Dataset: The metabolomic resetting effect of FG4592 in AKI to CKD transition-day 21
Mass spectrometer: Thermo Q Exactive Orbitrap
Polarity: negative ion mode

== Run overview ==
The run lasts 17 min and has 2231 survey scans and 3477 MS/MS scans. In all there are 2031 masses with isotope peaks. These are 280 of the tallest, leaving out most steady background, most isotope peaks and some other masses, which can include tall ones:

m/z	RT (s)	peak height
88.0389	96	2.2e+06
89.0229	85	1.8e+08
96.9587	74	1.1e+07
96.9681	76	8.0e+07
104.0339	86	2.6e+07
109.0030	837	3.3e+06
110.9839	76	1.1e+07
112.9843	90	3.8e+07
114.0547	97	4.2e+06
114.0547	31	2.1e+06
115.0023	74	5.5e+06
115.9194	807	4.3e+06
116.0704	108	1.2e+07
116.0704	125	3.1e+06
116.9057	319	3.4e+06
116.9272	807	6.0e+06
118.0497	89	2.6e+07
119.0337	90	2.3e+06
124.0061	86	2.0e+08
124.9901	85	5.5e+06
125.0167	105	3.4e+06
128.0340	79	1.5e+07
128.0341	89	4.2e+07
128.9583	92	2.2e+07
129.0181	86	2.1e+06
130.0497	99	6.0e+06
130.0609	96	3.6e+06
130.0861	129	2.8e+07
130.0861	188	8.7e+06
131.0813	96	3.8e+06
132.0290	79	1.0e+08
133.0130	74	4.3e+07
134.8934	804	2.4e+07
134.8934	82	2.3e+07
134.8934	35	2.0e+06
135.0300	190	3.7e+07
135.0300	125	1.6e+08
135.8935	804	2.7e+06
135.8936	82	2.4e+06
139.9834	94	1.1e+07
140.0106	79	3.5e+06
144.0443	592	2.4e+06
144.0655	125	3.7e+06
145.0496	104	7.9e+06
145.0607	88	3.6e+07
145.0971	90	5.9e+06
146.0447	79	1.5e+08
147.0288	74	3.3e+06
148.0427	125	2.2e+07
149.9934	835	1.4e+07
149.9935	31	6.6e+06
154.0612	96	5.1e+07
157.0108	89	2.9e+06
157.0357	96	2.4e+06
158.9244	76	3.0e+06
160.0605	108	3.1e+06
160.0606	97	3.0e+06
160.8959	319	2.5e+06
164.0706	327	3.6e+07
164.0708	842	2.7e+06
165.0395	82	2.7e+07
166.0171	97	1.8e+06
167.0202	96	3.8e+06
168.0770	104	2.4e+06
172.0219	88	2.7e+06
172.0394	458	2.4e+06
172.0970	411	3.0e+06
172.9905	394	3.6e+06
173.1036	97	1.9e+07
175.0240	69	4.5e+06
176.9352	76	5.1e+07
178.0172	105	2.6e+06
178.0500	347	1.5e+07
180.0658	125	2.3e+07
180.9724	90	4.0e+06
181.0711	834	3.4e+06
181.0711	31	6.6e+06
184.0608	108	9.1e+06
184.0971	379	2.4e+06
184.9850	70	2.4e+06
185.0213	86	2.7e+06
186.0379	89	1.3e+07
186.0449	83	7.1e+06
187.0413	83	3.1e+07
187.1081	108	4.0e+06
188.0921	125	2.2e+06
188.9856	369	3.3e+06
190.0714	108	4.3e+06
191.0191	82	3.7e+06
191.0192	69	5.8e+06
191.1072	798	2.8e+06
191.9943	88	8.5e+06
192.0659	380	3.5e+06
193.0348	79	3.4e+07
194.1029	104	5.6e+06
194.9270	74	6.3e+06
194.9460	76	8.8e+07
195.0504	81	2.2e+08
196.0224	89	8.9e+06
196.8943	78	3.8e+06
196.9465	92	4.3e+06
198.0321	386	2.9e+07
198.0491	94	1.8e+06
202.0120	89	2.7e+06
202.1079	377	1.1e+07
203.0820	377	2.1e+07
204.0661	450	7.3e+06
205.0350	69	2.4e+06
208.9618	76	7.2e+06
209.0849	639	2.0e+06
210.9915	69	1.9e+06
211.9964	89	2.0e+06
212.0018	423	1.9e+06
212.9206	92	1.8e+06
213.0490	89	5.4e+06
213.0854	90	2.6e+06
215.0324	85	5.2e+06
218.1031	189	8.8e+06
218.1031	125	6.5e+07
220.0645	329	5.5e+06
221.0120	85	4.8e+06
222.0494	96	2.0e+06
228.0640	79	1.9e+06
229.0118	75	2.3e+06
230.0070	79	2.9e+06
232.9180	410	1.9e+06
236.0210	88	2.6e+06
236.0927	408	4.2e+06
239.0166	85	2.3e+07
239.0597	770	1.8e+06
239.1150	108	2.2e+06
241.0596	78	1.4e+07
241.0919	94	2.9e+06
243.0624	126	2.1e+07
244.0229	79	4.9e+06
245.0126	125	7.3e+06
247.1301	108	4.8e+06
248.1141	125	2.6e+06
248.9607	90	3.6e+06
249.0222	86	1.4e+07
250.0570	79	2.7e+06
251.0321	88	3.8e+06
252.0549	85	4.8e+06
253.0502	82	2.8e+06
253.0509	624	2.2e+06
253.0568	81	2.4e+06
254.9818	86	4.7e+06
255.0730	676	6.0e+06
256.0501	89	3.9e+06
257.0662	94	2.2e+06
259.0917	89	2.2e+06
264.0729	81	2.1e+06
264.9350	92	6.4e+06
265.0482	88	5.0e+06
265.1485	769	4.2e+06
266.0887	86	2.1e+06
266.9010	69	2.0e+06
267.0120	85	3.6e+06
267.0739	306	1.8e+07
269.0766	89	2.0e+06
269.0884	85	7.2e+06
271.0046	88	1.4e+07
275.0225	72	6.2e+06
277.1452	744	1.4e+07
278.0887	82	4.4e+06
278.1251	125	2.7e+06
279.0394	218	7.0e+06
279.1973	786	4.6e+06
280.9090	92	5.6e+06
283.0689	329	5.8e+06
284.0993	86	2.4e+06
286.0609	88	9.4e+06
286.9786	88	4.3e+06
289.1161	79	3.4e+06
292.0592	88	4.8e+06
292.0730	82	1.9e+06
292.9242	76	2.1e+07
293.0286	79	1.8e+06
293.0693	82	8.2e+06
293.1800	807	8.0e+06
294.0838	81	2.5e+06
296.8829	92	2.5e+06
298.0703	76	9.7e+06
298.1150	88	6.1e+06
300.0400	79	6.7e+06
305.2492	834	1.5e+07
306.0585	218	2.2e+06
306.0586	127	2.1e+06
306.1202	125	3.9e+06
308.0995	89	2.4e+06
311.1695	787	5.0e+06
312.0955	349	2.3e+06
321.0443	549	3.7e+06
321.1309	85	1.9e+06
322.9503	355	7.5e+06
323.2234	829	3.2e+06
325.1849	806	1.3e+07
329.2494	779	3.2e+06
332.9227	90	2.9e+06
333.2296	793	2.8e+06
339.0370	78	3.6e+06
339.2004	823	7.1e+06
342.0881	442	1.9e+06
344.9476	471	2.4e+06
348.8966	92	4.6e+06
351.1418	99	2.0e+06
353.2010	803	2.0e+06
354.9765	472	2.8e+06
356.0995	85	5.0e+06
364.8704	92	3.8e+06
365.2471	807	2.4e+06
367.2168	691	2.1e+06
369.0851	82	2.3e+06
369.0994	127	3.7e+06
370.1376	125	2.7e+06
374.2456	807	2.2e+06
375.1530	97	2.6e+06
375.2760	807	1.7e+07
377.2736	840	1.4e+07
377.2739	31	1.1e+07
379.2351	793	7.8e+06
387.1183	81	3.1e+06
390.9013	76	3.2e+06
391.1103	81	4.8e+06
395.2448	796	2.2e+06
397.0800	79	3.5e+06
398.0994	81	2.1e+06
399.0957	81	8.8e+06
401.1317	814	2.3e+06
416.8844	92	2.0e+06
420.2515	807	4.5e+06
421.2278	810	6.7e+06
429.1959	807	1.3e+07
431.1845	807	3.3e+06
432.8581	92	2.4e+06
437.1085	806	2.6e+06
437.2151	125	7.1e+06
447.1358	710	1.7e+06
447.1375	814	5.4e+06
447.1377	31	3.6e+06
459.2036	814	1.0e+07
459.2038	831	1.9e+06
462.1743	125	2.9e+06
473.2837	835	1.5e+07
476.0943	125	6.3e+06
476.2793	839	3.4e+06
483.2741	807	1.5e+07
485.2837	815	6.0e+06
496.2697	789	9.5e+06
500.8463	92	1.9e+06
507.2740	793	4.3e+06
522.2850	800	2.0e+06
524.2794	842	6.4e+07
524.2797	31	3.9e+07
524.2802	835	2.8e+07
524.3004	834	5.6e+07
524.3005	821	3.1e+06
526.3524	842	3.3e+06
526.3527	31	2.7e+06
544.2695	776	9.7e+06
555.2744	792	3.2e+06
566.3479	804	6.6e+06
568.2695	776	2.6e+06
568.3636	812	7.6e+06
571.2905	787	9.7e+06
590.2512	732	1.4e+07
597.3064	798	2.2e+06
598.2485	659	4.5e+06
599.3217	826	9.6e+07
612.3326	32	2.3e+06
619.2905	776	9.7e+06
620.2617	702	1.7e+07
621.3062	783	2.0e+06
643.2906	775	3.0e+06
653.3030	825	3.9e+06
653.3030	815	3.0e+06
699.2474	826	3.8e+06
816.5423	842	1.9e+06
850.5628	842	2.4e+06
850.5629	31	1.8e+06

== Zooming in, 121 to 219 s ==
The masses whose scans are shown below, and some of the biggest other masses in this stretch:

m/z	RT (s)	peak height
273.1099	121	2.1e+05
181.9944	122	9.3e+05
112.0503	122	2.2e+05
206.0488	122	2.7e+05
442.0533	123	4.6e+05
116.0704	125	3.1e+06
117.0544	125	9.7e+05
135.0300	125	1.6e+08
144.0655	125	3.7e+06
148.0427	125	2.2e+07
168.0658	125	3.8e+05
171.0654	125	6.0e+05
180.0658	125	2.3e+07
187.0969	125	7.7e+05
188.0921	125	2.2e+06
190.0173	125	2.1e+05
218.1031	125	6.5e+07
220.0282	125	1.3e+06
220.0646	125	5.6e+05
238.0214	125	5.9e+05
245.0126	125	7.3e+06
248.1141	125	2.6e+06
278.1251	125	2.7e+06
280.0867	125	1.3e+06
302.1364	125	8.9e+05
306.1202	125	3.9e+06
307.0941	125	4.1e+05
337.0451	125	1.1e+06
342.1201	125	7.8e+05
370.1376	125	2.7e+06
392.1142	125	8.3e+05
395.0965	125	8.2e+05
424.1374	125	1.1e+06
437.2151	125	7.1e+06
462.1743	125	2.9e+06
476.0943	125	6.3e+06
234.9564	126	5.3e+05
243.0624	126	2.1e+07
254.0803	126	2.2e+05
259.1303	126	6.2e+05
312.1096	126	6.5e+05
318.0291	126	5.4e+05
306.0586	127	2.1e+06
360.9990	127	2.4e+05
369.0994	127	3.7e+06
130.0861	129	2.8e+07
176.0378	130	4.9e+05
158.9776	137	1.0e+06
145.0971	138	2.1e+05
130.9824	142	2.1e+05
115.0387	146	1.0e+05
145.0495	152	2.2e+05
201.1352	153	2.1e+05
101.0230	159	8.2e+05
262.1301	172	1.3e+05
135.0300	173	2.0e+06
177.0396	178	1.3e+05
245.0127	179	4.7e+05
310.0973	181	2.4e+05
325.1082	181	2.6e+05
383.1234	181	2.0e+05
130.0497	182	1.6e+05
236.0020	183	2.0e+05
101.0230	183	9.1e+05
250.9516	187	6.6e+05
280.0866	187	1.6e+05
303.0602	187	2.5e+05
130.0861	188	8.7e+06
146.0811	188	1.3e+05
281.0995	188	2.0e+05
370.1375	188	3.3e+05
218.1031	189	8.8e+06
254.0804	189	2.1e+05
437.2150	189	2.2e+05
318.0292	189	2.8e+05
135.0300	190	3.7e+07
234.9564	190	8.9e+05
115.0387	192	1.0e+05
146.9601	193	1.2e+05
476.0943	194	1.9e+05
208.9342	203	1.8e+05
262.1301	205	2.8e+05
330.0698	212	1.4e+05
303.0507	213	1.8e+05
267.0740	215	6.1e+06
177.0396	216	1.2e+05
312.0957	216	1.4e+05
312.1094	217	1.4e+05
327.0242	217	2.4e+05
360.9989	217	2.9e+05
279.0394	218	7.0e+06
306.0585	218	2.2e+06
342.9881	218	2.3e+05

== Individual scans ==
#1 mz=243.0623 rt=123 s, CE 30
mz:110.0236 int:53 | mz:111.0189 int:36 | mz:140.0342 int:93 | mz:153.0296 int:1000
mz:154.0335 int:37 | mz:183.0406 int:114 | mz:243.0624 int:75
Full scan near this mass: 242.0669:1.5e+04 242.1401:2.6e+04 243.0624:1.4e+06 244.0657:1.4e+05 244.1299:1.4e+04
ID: Neutral formula C9H12N2O6 ([M-H]-); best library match Pseudouridine, SMILES O=c1[nH]cc(C2OC(CO)C(O)C2O)c(=O)[nH]1. Belongs to Nucleosides, nucleotides, and analogues / Nucleoside and nucleotide analogues.
Annotated peaks:
243.0624 C9H11N2O6- (precursor)
183.0406 C7H7N2O4-
153.0296 C6H5N2O3-
140.0342 C6H6NO3-
111.0189 C4H3N2O2- (piece *c1c[nH]c(=O)[nH]c1=O)
110.0236 C5H4NO2-

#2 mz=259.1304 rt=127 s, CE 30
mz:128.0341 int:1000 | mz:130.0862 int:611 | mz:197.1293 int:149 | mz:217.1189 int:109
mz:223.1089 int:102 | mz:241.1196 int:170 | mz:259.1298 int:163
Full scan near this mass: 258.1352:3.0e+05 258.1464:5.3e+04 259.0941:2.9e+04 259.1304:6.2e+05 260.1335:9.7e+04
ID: Ion formula C11H19N2O5-; adduct and structure open. (p = 1.00). Likely class: Carboxylic acids and derivatives.
Annotated peaks:
259.1298 C11H19N2O5- (precursor)
241.1196 C11H17N2O4-
223.1089 C11H15N2O3-
217.1189 C9H17N2O4-
197.1293 C10H17N2O2-
130.0862 C6H12NO2-
128.0341 C5H6NO3-

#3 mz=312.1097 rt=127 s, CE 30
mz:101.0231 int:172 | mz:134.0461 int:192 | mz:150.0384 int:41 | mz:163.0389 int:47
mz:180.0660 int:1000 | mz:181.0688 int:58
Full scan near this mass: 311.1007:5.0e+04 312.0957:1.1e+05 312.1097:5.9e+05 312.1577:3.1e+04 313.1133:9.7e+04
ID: Neutral losses: C5H8O4 to 180.0660. Candidate ion formulas, none certain: C11H22NO7S-, score 0.42.

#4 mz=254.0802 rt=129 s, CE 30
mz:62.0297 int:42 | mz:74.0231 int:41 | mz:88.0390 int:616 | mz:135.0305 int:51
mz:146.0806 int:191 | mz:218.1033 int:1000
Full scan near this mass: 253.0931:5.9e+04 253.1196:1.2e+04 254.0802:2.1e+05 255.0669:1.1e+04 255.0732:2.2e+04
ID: [M+Cl]- of C9H17NO5: pantothenic acid, CC(C)(CO)C(O)C(=O)NCCC(=O)O, or an isomer much like it. (p = 0.94). Likely class: Organooxygen compounds.
Structure candidates for C9H17NO5 [M+Cl]-, most likely first:
0.48 pantothenic acid, CC(C)(CO)C(O)C(=O)NCCC(=O)O
0.52 not listed
Annotated peaks:
218.1033 C9H16NO5-
146.0806 C6H12NO3-
88.0390 C3H6NO2-
74.0231 C2H4NO2-

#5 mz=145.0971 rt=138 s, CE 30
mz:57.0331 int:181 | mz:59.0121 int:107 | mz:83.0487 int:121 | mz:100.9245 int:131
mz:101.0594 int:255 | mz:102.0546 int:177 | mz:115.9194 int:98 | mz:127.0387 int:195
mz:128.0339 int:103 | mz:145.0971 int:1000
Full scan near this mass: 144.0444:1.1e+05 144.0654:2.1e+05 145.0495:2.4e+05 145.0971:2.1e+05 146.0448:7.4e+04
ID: Ion formula C6H13N2O2-; adduct and structure open. (p = 0.99).
Annotated peaks:
145.0971 C6H13N2O2- (precursor)
102.0546 C4H8NO2-
101.0594 C5H9O2-
83.0487 C5H7O-
59.0121 C2H3O2-
57.0331 C3H5O-

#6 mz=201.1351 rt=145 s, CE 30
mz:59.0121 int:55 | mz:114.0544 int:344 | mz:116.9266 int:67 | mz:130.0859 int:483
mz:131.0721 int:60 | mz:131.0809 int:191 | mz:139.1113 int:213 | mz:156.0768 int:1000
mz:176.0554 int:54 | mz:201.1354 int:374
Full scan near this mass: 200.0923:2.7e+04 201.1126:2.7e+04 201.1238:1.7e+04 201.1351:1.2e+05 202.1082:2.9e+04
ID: C8H17N4O2-; most likely C8H18N4O2 as [M-H]-. No structure assigned. (p = 0.99). Likely class: Carboxylic acids and derivatives.
Annotated peaks:
201.1354 C8H17N4O2- (precursor)
156.0768 C6H10N3O2-
131.0809 C5H11N2O2-
130.0859 C6H12NO2-
114.0544 C5H8NO2-

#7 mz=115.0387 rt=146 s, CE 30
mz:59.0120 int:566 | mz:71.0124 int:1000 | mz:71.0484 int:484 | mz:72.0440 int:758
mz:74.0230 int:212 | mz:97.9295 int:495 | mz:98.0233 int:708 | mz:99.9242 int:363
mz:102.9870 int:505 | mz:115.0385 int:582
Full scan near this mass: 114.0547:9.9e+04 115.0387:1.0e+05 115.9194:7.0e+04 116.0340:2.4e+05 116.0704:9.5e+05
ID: Neutral losses: CO2 to 71.0484. Fragments with one fitting formula: 74.0230 C2H4NO2-, 71.0124 C3H3O2-, 59.0120 C2H3O2-. Often a marker: 74.0230 (glycinate); isomers are possible. The spectrum may be mixed.

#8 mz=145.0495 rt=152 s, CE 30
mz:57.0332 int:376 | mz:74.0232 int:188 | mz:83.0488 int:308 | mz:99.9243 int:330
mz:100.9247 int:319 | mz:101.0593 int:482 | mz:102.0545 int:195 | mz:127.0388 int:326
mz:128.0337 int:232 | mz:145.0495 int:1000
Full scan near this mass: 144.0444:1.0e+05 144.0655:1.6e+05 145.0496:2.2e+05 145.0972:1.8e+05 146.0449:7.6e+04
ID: Ion formula C6H9O4-; adduct and structure open. The spectrum may be mixed.

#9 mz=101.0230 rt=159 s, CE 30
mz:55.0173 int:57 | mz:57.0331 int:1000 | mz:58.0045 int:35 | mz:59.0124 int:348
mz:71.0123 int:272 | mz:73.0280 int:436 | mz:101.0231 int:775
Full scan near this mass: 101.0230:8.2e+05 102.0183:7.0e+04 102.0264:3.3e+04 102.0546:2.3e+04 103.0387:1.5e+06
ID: Ion formula C4H5O3-; adduct and structure open. (p = 1.00).
Annotated peaks:
101.0231 C4H5O3- (precursor)
73.0280 C3H5O2-
71.0123 C3H3O2-
59.0124 C2H3O2-
57.0331 C3H5O-
55.0173 C3H3O-

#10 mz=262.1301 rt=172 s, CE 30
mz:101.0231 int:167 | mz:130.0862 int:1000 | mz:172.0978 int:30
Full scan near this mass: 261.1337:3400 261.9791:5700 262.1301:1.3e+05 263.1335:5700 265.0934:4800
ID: C11H20NO6-; most likely C11H21NO6 as [M-H]-. No structure assigned. (p = 0.99). Likely class: Carboxylic acids and derivatives.
Structure candidates for C11H21NO6 [M-H]-, most likely first:
0.09 CC(C)CC(NCC(=O)C(O)C(O)CO)C(=O)O
0.05 CCC(C)C(NCC(=O)C(O)C(O)CO)C(=O)O
0.86 not listed
Annotated peaks:
130.0862 C6H12NO2-
101.0231 C4H5O3-

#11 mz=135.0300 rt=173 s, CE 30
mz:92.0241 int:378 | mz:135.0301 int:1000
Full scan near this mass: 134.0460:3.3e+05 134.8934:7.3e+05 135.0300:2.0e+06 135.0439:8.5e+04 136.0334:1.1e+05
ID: Ion formula C5H3N4O-; adduct and structure open. (p = 1.00). Likely class: Imidazopyrimidines.
Annotated peaks:
135.0301 C5H3N4O- (precursor)
92.0241 C4H2N3-

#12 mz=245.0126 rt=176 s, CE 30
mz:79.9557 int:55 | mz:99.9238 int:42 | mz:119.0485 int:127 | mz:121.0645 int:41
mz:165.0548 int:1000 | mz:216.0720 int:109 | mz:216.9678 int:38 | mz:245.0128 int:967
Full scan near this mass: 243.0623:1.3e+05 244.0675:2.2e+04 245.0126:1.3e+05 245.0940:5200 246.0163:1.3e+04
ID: C9H9O6S-; most likely C9H10O6S as [M-H]-. No structure assigned. (p = 0.97). Likely class: Phenylpropanoic acids.
Structure candidates for C9H10O6S [M-H]-, most likely first:
0.07 3-[4-(sulfooxy)phenyl]propanoic acid, O=C(O)CCc1ccc(OS(=O)(=O)O)cc1
0.04 3-(3-Hydroxyphenyl)propionic acid sulfate, O=C(O)CCc1cccc(OS(=O)(=O)O)c1
0.89 not listed
Annotated peaks:
245.0128 C9H9O6S- (precursor)
165.0548 C9H9O3-
121.0645 C8H9O-
119.0485 C8H7O-

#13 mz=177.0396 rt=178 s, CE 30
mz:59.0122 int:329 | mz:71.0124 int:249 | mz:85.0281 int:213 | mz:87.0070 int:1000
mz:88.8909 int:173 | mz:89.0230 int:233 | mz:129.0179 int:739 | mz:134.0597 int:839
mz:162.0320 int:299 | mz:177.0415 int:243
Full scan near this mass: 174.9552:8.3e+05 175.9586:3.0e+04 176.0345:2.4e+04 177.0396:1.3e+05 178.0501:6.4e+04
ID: Ion formula C6H9O6-; adduct and structure open. (p = 1.00).
Annotated peaks:
129.0179 C5H5O4-
89.0230 C3H5O3-
87.0070 C3H3O3-
85.0281 C4H5O2-
71.0124 C3H3O2-
59.0122 C2H3O2-

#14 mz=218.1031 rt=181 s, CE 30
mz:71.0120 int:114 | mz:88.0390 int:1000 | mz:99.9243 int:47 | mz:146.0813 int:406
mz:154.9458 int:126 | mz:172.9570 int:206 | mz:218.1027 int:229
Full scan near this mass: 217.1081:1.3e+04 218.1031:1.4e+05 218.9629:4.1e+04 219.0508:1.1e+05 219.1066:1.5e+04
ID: Ion formula C9H16NO5-; adduct and structure open. (p = 1.00). Likely class: Organooxygen compounds.
Annotated peaks:
218.1027 C9H16NO5- (precursor)
146.0813 C6H12NO3-
88.0390 C3H6NO2-
71.0120 C3H3O2-

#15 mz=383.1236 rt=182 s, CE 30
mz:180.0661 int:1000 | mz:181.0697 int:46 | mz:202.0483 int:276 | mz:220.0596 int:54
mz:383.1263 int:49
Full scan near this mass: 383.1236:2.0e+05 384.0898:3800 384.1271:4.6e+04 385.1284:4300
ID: Candidate ion formulas, none certain: C20H19N2O6-, score 0.42.

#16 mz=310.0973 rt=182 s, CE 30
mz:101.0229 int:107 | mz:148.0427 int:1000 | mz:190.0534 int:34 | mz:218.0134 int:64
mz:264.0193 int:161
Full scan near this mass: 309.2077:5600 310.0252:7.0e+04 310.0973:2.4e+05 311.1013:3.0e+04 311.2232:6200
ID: C11H20NO7S-; most likely C11H21NO7S as [M-H]-. No structure assigned. (p = 0.96).
Annotated peaks:
148.0427 C5H10NO2S-
101.0229 C4H5O3-

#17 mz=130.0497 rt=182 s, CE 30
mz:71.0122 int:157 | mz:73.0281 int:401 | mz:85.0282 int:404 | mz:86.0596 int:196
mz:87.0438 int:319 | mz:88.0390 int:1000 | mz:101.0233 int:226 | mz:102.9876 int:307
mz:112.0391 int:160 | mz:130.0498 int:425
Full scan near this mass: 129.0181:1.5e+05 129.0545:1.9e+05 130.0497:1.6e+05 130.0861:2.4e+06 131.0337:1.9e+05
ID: C5H8NO3-; most likely C5H9NO3 as [M-H]-. No structure assigned. (p = 0.90) The spectrum may be mixed.
Annotated peaks:
130.0498 C5H8NO3- (precursor)
112.0391 C5H6NO2-
101.0233 C4H5O3-
88.0390 C3H6NO2-
87.0438 C4H7O2-
86.0596 C4H8NO-
85.0282 C4H5O2-
73.0281 C3H5O2-
71.0122 C3H3O2-

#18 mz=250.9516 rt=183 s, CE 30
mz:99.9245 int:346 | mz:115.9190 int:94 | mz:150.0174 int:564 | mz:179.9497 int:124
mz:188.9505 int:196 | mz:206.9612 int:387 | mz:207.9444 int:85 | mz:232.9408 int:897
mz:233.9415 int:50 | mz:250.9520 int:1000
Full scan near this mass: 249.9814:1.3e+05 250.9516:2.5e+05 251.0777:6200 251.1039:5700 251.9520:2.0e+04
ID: Likely inorganic or metal-containing ion. (p = 0.80)

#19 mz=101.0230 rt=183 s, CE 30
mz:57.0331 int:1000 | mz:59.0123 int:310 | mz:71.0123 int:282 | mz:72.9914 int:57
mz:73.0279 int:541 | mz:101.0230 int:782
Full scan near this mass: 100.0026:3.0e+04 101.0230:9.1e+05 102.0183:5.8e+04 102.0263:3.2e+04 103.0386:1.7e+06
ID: Ion formula probably C4H5O3-. Possibly formed in the source. (p = 0.69).
Annotated peaks:
101.0230 C4H5O3- (precursor)
73.0279 C3H5O2-
72.9914 C2HO3-
71.0123 C3H3O2-
59.0123 C2H3O2-
57.0331 C3H5O-

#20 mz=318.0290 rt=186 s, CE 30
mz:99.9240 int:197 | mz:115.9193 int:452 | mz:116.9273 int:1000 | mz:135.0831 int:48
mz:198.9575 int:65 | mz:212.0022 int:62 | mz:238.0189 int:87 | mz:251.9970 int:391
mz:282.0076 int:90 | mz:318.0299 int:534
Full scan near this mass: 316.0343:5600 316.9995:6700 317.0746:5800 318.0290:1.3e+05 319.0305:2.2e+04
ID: Likely inorganic or metal-containing ion. (p = 0.80)

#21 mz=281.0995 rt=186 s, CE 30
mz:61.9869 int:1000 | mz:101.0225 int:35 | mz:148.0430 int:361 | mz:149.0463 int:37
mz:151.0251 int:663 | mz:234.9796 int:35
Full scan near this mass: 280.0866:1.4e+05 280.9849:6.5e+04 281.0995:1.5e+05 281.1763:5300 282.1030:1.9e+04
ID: Appears at about the same time as scan 14, and together they fit one molecule, C9H17NO5, as [M-H]- there and [M+NO3]- here. Without that clue: Candidate ion formulas, none certain: C10H21N2O3S2-, score 0.12.

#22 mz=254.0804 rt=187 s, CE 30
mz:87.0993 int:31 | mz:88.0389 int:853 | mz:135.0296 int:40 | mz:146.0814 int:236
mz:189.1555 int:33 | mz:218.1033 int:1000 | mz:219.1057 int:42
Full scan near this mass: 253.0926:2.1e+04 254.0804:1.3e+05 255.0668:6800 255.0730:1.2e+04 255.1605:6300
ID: Comes out with scan 14, and together they fit one molecule, C9H17NO5, as [M-H]- there and [M+Cl]- here. [M+Cl]- of C9H17NO5: pantothenic acid, CC(C)(CO)C(O)C(=O)NCCC(=O)O, or an isomer much like it. (p = 0.94). Likely class: Organooxygen compounds.
Structure candidates for C9H17NO5 [M+Cl]-, most likely first:
0.48 pantothenic acid, CC(C)(CO)C(O)C(=O)NCCC(=O)O
0.52 not listed
Annotated peaks:
218.1033 C9H16NO5-
146.0814 C6H12NO3-
88.0389 C3H6NO2-

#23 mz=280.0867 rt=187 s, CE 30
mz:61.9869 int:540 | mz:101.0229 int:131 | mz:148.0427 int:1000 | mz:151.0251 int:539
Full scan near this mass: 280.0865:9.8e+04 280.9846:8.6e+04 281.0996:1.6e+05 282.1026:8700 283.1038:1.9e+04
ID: Neutral losses: C5H8O4 to 148.0427. Candidate ion formulas, none certain: C10H18NO6S-, score 0.18.

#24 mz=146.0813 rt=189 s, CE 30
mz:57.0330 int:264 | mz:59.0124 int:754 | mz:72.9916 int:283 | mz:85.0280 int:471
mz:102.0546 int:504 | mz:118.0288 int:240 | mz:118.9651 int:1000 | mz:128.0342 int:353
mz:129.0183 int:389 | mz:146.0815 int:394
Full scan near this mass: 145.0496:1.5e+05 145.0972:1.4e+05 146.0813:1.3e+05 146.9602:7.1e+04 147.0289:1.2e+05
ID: Ion formula probably C6H12NO3-. (p = 0.80).
Annotated peaks:
146.0815 C6H12NO3- (precursor)
102.0546 C4H8NO2-
85.0280 C4H5O2-
72.9916 C2HO3-
59.0124 C2H3O2-
57.0330 C3H5O-

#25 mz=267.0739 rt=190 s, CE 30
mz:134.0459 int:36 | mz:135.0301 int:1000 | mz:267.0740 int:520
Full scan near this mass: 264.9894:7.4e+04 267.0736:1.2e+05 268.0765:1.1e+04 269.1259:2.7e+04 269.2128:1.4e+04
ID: Ion formula probably C10H11N4O5-. (p = 0.51).
Structure candidates for C10H12N4O5 [M-H]-, most likely first:
0.34 Inosine, O=c1nc[nH]c2c1ncn2C1OC(CO)C(O)C1O
0.66 not listed
Annotated peaks:
267.0740 C10H11N4O5- (precursor)
135.0301 C5H3N4O-

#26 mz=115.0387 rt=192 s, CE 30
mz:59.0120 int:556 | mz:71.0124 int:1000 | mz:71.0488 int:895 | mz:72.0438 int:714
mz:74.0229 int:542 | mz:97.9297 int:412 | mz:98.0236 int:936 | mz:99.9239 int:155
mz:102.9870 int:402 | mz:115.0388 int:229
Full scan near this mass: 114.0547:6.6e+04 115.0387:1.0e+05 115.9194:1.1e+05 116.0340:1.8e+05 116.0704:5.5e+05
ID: Ion formula probably C5H7O3-. The call may need more than this one scan.

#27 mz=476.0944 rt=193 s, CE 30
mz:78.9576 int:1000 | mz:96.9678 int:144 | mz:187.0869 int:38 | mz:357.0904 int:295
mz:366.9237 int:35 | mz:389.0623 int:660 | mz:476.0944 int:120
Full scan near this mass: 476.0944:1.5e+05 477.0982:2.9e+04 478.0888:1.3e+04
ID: Likely inorganic or metal-containing ion. (p = 0.80)

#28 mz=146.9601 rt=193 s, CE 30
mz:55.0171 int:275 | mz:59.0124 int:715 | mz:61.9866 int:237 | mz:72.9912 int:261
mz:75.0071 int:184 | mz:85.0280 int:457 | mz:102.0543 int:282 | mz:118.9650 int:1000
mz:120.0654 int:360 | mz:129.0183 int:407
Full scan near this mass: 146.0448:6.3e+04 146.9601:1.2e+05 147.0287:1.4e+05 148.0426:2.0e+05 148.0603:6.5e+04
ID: Neutral losses: CO to 118.9650. Fragments with one fitting formula: 72.9912 C2HO3-. The spectrum may be mixed.

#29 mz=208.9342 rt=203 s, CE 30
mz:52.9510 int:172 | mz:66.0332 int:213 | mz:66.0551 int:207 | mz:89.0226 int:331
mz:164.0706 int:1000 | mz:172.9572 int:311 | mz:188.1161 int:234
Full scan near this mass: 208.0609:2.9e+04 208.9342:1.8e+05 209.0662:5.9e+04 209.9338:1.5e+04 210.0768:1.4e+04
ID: Neutral losses: HCl to 172.9572.

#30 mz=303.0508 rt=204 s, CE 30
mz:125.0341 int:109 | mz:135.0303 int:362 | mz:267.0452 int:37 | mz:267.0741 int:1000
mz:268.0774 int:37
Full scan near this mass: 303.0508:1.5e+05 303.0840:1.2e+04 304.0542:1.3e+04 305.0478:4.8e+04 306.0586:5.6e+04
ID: This mass peaks at the same time as that of scan 25, and together they fit one molecule, C10H12N4O5, as [M-H]- there and [M+Cl]- here. Likely Inosine, O=c1nc[nH]c2c1ncn2C1OC(CO)C(O)C1O (C10H12N4O5, [M+Cl]-).

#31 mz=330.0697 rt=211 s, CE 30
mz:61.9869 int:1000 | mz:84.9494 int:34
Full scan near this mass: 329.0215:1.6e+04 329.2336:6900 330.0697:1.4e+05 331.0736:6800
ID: Comes out with scan 30, and the two masses fit one molecule, C10H12N4O5, as [M+Cl]- there and [M+NO3]- here. From this scan alone: Likely inorganic or metal-containing ion. (p = 0.65)

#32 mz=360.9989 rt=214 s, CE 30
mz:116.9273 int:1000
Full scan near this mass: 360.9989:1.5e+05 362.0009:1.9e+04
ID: Likely inorganic or metal-containing ion. (p = 0.65)

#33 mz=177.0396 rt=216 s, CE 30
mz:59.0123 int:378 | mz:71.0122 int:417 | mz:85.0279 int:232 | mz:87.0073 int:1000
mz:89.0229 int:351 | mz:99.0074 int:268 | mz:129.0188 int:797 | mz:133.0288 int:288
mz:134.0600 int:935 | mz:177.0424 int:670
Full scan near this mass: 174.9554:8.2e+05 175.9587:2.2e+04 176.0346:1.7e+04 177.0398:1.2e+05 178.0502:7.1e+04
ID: Fragments with one fitting formula: 89.0229 C3H5O3-, 87.0073 C3H3O3-, 71.0122 C3H3O2-, 59.0123 C2H3O2-. Often a marker: 89.0229 (lactate); isomers are possible.

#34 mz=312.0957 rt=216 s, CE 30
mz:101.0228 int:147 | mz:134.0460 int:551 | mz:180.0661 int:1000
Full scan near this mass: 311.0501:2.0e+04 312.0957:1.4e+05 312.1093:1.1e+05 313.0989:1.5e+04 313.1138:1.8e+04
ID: Candidate ion formulas, none certain: C16H14N3O4-, score 0.08.

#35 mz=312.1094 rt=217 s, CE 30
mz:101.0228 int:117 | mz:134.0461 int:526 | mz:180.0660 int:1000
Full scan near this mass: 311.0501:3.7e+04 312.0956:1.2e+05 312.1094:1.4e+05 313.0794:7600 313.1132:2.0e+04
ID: Neutral losses: C5H8O4 to 180.0660. Candidate ion formulas, none certain: C14H18NO7-, score 0.64. If right, neutral C14H19NO7, [M-H]-. Assuming C14H18NO7-: peaks explained: 180.0660 C9H10NO3-, 134.0461 C4H8NO4-, 101.0228 C4H5O3-.

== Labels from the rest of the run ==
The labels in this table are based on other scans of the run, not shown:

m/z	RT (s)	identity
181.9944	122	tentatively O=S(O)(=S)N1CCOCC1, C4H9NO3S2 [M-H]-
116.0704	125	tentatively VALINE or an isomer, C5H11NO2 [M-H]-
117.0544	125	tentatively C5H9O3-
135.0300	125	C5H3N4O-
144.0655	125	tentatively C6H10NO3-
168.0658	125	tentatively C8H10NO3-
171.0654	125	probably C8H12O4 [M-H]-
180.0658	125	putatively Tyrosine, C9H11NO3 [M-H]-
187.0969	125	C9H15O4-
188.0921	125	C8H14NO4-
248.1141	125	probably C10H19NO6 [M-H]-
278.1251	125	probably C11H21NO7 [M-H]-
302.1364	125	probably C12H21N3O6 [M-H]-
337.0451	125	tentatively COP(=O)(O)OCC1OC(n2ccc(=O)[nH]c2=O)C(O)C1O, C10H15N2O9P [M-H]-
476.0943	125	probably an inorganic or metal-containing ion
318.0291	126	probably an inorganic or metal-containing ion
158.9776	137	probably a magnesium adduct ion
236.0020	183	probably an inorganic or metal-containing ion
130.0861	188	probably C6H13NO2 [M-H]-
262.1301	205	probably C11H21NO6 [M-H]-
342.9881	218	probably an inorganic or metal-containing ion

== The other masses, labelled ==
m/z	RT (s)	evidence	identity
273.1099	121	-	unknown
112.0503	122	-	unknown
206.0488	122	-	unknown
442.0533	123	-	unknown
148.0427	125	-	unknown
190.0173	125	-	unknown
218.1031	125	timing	probably [M-H]- of the molecule that gives 254.0803 (pantothenic acid or an isomer)
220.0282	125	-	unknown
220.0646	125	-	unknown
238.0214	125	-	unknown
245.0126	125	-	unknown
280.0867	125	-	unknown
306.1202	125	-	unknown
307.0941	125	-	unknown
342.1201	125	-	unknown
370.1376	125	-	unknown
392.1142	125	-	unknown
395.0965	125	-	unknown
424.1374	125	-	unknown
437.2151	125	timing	probably [2M-H]- of the molecule that gives 254.0803 (pantothenic acid or an isomer)
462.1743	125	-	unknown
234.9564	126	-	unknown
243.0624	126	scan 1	putatively Pseudouridine, C9H12N2O6 [M-H]-
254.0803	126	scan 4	pantothenic acid or an isomer, C9H17NO5 [M+Cl]-
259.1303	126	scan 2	C11H19N2O5-
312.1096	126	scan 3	unknown
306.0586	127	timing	probably [M+NO3]- of the molecule that gives 243.0624 (putatively Pseudouridine)
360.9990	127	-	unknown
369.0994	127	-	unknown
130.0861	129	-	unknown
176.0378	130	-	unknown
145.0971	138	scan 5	C6H13N2O2-
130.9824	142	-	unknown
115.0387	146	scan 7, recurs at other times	unknown (perhaps background, or a peak's tail)
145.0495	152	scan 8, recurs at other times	probably C6H9O4- (the spectrum may be mixed) (perhaps background, or a peak's tail)
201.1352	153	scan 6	probably C8H18N4O2 [M-H]-
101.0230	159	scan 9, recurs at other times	C4H5O3- (perhaps background, or a peak's tail)
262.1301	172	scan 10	probably C11H21NO6 [M-H]-
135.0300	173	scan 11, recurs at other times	C5H3N4O- (perhaps background, or a peak's tail)
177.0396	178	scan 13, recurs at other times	C6H9O6- (perhaps background, or a peak's tail)
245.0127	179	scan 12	probably C9H10O6S [M-H]-
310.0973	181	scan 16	probably C11H21NO7S [M-H]-
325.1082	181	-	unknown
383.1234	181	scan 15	unknown
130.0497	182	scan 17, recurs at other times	probably C5H9NO3 [M-H]- (the spectrum may be mixed) (perhaps background, or a peak's tail)
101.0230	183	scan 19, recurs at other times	tentatively C4H5O3- (perhaps background, or a peak's tail)
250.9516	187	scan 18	probably an inorganic or metal-containing ion
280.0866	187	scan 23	unknown
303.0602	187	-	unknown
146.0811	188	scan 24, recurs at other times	tentatively C6H12NO3- (perhaps background, or a peak's tail)
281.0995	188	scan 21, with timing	probably [M+NO3]- of the molecule that gives 254.0804 (pantothenic acid or an isomer)
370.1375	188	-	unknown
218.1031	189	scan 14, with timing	probably [M-H]- of the molecule that gives 254.0804 (pantothenic acid or an isomer)
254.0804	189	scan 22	pantothenic acid or an isomer, C9H17NO5 [M+Cl]-
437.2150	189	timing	probably [2M-H]- of the molecule that gives 254.0804 (pantothenic acid or an isomer)
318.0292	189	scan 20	probably an inorganic or metal-containing ion
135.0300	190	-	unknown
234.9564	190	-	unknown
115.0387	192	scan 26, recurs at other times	tentatively C5H7O3- (perhaps background, or a peak's tail)
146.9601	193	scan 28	unknown
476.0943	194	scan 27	probably an inorganic or metal-containing ion
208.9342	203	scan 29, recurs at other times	unknown (perhaps background, or a peak's tail)
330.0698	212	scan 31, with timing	probably [M+NO3]- of the molecule that gives 303.0507 (likely Inosine)
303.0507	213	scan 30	likely Inosine, C10H12N4O5 [M+Cl]-
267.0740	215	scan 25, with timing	probably [M-H]- of the molecule that gives 303.0507 (likely Inosine)
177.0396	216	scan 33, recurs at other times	unknown (perhaps background, or a peak's tail)
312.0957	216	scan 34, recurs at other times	unknown (perhaps background, or a peak's tail)
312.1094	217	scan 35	unknown
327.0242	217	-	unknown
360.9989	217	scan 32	probably an inorganic or metal-containing ion
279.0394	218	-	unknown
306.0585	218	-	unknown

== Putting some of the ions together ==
- At 126 s, 2 masses probably come from one molecule, putatively Pseudouridine (C9H12N2O6): 243.0624 [M-H]- and 306.0586 [M+NO3]-.
- At 126 s, 3 masses probably come from one molecule, pantothenic acid or an isomer (C9H17NO5): 254.0803 [M+Cl]-, 218.1031 [M-H]- and 437.2151 [2M-H]-.
- At 189 s, 4 masses probably come from one molecule, pantothenic acid or an isomer (C9H17NO5): 254.0804 [M+Cl]-, 218.1031 [M-H]-, 281.0995 [M+NO3]- and 437.2150 [2M-H]-.
- At 213 s, 3 masses probably come from one molecule, likely Inosine (C10H12N4O5): 303.0507 [M+Cl]-, 267.0740 [M-H]- and 330.0698 [M+NO3]-.